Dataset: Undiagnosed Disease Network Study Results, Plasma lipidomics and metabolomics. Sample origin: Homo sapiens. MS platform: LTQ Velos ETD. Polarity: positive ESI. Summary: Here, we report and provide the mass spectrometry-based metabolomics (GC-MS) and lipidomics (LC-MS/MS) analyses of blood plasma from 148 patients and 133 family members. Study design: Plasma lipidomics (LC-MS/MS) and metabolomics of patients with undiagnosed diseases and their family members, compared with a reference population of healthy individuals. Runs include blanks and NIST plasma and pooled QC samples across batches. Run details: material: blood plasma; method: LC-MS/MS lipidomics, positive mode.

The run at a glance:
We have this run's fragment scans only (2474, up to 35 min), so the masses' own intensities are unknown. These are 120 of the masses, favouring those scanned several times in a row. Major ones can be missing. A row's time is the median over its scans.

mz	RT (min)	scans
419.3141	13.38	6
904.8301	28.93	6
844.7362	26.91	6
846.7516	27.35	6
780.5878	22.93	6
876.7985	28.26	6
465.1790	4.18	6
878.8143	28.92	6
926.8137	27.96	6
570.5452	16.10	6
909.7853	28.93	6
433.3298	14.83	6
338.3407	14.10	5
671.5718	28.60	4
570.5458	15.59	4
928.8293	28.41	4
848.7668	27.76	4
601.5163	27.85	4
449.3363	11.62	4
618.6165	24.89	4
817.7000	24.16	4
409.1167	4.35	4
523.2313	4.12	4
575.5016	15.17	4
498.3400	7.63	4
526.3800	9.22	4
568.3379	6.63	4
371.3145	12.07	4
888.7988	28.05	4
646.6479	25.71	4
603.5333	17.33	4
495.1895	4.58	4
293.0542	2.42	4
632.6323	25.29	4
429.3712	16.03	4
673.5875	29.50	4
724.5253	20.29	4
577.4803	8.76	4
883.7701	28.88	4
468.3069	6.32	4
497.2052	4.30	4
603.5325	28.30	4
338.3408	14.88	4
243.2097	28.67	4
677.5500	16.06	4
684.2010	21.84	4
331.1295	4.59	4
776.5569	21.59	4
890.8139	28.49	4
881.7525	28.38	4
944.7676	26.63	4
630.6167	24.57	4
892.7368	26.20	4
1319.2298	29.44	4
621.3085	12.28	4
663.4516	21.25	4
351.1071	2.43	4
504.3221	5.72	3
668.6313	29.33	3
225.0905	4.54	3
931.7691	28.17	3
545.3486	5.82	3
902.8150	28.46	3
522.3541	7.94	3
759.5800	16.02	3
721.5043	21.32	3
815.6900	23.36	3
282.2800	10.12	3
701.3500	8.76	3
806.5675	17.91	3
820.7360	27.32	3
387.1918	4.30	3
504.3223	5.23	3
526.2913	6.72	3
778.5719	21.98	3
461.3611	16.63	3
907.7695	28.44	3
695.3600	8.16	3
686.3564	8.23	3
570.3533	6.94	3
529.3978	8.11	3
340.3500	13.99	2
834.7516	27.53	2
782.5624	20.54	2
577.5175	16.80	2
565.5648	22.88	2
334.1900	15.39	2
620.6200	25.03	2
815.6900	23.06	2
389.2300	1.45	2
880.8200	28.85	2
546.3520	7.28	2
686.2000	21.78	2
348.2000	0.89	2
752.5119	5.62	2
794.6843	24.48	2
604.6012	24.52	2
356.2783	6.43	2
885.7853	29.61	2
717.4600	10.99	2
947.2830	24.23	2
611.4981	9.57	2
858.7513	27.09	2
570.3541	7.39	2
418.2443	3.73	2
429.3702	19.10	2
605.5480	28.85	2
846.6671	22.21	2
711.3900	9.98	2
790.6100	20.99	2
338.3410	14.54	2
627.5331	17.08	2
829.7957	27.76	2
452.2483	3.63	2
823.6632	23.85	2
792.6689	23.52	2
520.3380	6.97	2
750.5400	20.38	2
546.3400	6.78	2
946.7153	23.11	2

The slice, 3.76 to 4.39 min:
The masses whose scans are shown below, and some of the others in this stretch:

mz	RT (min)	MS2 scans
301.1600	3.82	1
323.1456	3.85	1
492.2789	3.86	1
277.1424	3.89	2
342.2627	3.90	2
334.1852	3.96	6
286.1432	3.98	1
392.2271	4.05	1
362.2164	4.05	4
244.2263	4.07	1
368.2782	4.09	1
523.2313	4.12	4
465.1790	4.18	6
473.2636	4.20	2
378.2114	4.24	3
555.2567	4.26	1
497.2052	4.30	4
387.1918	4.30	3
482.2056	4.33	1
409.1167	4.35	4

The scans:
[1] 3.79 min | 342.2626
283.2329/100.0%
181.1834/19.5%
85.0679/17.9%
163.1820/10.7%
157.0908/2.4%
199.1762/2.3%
Best ion formula, uncertain: C19H36NO4+. This scan alone may not settle the call. Much of the strong signal is not assigned to this ion.

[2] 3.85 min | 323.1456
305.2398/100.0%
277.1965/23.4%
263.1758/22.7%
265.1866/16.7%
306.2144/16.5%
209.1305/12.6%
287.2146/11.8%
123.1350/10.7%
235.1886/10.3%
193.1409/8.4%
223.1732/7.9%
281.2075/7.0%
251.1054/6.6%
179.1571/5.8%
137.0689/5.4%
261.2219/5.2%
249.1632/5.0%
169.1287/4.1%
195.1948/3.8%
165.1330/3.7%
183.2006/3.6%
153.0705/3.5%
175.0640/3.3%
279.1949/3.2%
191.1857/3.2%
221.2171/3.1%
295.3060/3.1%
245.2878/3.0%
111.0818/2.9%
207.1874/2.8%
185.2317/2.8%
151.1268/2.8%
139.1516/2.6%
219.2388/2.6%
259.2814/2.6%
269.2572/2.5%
Best ion formula, uncertain: C15H24NaO6+. This ion alone may not settle the call.

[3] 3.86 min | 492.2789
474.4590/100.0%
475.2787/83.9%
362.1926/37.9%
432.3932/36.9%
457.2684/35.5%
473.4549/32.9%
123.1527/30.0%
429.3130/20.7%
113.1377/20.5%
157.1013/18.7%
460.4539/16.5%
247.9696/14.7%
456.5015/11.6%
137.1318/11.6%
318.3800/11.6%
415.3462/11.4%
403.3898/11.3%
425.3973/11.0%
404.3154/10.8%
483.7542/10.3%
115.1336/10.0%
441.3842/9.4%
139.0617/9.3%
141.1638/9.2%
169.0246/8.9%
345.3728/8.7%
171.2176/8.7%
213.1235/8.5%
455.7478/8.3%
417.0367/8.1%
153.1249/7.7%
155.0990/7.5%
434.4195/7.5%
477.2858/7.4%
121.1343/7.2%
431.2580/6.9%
Composition C23H42NO10+; not identified further. This scan alone may not settle the call.

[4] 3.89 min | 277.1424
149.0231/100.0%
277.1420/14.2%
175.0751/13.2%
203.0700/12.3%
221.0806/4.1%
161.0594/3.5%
Assigned ions: 221.0806 C12H13O4+, 203.0700 C12H11O3+, 175.0751 C11H11O2+, 149.0231 C8H5O3+. Ion C16H21O4+, likely [M+H]+ of C16H20O4; structure open.

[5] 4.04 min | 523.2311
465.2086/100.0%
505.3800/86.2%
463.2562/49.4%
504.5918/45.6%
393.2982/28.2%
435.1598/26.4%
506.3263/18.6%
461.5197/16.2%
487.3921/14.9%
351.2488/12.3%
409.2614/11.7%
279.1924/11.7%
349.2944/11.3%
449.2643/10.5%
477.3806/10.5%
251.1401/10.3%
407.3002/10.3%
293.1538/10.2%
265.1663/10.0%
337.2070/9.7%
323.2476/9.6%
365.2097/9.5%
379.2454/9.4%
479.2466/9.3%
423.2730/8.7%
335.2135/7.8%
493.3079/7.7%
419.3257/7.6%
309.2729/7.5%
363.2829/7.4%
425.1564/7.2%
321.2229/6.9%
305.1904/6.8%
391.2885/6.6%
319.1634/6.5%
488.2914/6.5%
Best ion formula, uncertain: C28H36NaO8+. This scan alone may not settle the call. Much of the strong signal is not assigned to this ion.

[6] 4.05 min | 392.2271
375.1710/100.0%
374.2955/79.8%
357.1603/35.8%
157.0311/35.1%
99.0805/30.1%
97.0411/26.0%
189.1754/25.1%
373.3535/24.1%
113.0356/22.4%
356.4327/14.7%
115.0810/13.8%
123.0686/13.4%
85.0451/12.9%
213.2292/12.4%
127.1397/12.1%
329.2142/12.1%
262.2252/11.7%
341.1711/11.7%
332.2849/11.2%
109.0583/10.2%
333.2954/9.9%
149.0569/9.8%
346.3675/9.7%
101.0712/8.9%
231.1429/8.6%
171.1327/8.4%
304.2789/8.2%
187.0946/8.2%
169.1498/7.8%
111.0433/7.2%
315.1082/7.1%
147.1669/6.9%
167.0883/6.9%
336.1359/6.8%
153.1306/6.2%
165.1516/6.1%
Best ion formula, uncertain: C18H34NO8+. This scan alone may not settle the call.

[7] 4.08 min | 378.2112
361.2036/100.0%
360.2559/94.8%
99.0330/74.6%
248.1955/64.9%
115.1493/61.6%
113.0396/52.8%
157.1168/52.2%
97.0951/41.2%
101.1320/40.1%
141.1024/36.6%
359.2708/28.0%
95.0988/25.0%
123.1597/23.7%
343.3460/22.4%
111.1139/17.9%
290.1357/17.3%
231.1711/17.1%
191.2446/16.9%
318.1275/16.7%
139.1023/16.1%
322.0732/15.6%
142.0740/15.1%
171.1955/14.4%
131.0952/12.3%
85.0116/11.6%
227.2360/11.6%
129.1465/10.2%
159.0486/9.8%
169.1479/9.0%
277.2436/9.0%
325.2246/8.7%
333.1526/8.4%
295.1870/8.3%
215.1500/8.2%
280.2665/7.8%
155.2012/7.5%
Small ions: 141.1024 C7H13N2O+, 101.1320 C7H17+.

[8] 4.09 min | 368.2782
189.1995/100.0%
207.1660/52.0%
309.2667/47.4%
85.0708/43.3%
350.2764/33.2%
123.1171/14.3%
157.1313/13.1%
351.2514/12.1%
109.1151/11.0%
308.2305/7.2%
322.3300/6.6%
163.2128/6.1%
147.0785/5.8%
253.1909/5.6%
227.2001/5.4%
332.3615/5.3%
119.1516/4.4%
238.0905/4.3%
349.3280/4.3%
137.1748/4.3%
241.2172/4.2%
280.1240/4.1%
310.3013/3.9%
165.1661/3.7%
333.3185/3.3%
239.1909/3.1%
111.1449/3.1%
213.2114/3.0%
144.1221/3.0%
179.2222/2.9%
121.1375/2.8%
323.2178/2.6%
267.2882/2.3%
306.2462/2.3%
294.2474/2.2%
Mass differences fit NH3 to 351.2514. Assigned ions: 351.2514 C21H35O4+, 123.1171 C9H15+. Best ion formula, uncertain: C21H38NO4+.

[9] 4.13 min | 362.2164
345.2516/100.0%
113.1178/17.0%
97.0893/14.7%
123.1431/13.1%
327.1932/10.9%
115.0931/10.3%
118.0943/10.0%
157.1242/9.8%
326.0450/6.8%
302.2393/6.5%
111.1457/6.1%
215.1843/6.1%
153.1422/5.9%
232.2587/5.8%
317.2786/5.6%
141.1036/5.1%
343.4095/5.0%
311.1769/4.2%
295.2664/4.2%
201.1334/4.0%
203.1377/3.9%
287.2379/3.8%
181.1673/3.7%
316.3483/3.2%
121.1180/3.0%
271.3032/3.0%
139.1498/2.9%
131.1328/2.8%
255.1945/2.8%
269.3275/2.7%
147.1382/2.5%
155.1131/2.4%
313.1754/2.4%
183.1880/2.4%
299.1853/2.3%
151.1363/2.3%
Composition C17H32NO7+; not identified further. This scan alone may not settle the call. Much of the strong signal is not assigned to this ion.

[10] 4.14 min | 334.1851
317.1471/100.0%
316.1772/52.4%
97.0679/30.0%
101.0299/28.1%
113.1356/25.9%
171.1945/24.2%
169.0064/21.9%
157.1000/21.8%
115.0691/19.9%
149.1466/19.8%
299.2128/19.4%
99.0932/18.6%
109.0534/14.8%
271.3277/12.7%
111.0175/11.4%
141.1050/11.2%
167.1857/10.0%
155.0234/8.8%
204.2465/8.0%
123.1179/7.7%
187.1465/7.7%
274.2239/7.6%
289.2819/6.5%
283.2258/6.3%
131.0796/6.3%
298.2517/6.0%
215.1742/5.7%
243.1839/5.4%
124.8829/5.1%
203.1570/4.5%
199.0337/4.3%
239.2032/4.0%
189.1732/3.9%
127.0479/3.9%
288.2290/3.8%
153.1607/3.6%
Composition C15H28NO7+; not identified further. This scan alone may not settle the call.

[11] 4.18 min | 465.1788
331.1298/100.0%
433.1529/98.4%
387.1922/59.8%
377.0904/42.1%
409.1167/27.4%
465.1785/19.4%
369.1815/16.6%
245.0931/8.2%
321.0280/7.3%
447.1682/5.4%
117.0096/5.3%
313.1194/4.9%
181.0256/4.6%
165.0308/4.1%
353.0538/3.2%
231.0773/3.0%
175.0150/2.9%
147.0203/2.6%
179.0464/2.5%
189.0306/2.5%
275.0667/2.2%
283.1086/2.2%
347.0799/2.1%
Mass differences fit CH4O to 433.1529, C4H8 to 409.1167. Formula candidates: C20H35O8P2+, score 0.68. If right, neutral C20H34O8P2, [M+H]+. Assuming C20H35O8P2+: fragments: 433.1529 C19H31O7P2+, 409.1167 C16H27O8P2+, 377.0904 C15H23O7P2+, 369.1815 C19H30O5P+.

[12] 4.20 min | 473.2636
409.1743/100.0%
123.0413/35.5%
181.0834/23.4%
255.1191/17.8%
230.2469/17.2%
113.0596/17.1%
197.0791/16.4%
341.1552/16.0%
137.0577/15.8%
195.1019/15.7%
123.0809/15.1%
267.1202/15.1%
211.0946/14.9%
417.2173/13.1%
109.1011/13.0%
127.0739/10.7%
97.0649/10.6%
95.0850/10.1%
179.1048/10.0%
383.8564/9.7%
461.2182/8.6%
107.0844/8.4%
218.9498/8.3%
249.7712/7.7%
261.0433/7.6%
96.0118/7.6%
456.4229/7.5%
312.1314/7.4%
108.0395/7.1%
Small ions: 113.0596 C6H9O2+, 109.1011 C8H13+, 97.0649 C6H9O+, 95.0850 C7H11+.

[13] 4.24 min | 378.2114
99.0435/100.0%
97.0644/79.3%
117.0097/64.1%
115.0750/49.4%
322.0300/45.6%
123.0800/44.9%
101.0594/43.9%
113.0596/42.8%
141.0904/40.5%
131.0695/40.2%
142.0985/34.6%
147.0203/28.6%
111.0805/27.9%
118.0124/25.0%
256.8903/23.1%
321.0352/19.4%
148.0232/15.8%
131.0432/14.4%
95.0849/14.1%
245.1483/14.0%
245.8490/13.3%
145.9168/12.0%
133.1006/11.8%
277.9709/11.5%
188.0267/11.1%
Best ion formula, uncertain: C17H32NO8+. The call may need more than this one scan.

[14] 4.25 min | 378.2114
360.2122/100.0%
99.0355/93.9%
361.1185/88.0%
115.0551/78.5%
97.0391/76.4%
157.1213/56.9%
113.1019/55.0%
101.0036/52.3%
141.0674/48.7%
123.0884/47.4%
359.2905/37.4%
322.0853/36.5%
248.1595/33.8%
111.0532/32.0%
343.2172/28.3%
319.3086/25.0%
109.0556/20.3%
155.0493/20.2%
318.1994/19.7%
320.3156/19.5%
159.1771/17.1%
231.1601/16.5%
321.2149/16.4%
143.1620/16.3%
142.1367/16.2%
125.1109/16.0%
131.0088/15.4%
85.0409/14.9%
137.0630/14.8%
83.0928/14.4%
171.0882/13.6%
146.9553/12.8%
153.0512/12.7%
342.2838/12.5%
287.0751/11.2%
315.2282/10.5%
Small ions: 97.0391 C4H5N2O+.

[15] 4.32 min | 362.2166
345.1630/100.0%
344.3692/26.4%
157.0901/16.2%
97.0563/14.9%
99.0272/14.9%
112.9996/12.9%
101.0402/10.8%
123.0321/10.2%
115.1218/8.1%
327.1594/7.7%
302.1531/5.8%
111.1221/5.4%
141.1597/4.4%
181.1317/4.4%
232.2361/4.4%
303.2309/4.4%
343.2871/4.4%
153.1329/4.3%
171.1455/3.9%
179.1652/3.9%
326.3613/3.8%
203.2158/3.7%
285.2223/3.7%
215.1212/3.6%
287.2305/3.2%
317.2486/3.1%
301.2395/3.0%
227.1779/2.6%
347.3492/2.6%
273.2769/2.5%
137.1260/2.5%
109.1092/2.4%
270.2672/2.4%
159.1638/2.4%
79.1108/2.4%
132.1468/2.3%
Composition C17H32NO7+; not identified further. This scan alone may not settle the call. Much of the strong signal is not assigned to this ion.

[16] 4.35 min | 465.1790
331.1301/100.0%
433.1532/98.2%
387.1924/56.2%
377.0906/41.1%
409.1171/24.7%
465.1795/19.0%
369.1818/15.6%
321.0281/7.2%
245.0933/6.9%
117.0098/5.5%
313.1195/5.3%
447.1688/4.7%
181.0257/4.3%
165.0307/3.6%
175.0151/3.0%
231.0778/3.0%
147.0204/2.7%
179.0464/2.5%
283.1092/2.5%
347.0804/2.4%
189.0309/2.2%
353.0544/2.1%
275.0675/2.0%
Mass differences fit CH4O to 433.1532, C4H8 to 409.1171. Formula candidates: C20H35O8P2+, score 0.65. If right, neutral C20H34O8P2, [M+H]+. Assuming C20H35O8P2+: fragment formulas: 433.1532 C19H31O7P2+, 409.1171 C16H27O8P2+, 377.0906 C15H23O7P2+, 369.1818 C19H30O5P+, 321.0281 C11H15O7P2+, 245.0933 C11H18O4P+.

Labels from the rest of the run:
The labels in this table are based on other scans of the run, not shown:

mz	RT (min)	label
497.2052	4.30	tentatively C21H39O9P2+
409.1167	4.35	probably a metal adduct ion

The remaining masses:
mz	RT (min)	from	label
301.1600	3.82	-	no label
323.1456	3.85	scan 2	tentatively C15H24NaO6+
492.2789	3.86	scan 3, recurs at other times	probably C23H42NO10+ (perhaps background, or a peak's tail)
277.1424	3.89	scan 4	probably C16H20O4 [M+H]+
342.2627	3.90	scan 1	tentatively C19H36NO4+ (the spectrum may be mixed)
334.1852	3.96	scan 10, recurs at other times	probably C15H28NO7+ (perhaps background, or a peak's tail)
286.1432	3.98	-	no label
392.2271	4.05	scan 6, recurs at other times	tentatively C18H34NO8+ (perhaps background, or a peak's tail)
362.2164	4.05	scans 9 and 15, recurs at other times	probably C17H32NO7+ (the spectrum may be mixed) (perhaps background, or a peak's tail)
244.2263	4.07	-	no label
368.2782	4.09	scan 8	tentatively C21H38NO4+
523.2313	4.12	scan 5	tentatively C28H36NaO8+ (the spectrum may be mixed)
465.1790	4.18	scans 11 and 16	no label
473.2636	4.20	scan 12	no label
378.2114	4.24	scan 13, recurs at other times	tentatively C17H32NO8+ (perhaps background, or a peak's tail)
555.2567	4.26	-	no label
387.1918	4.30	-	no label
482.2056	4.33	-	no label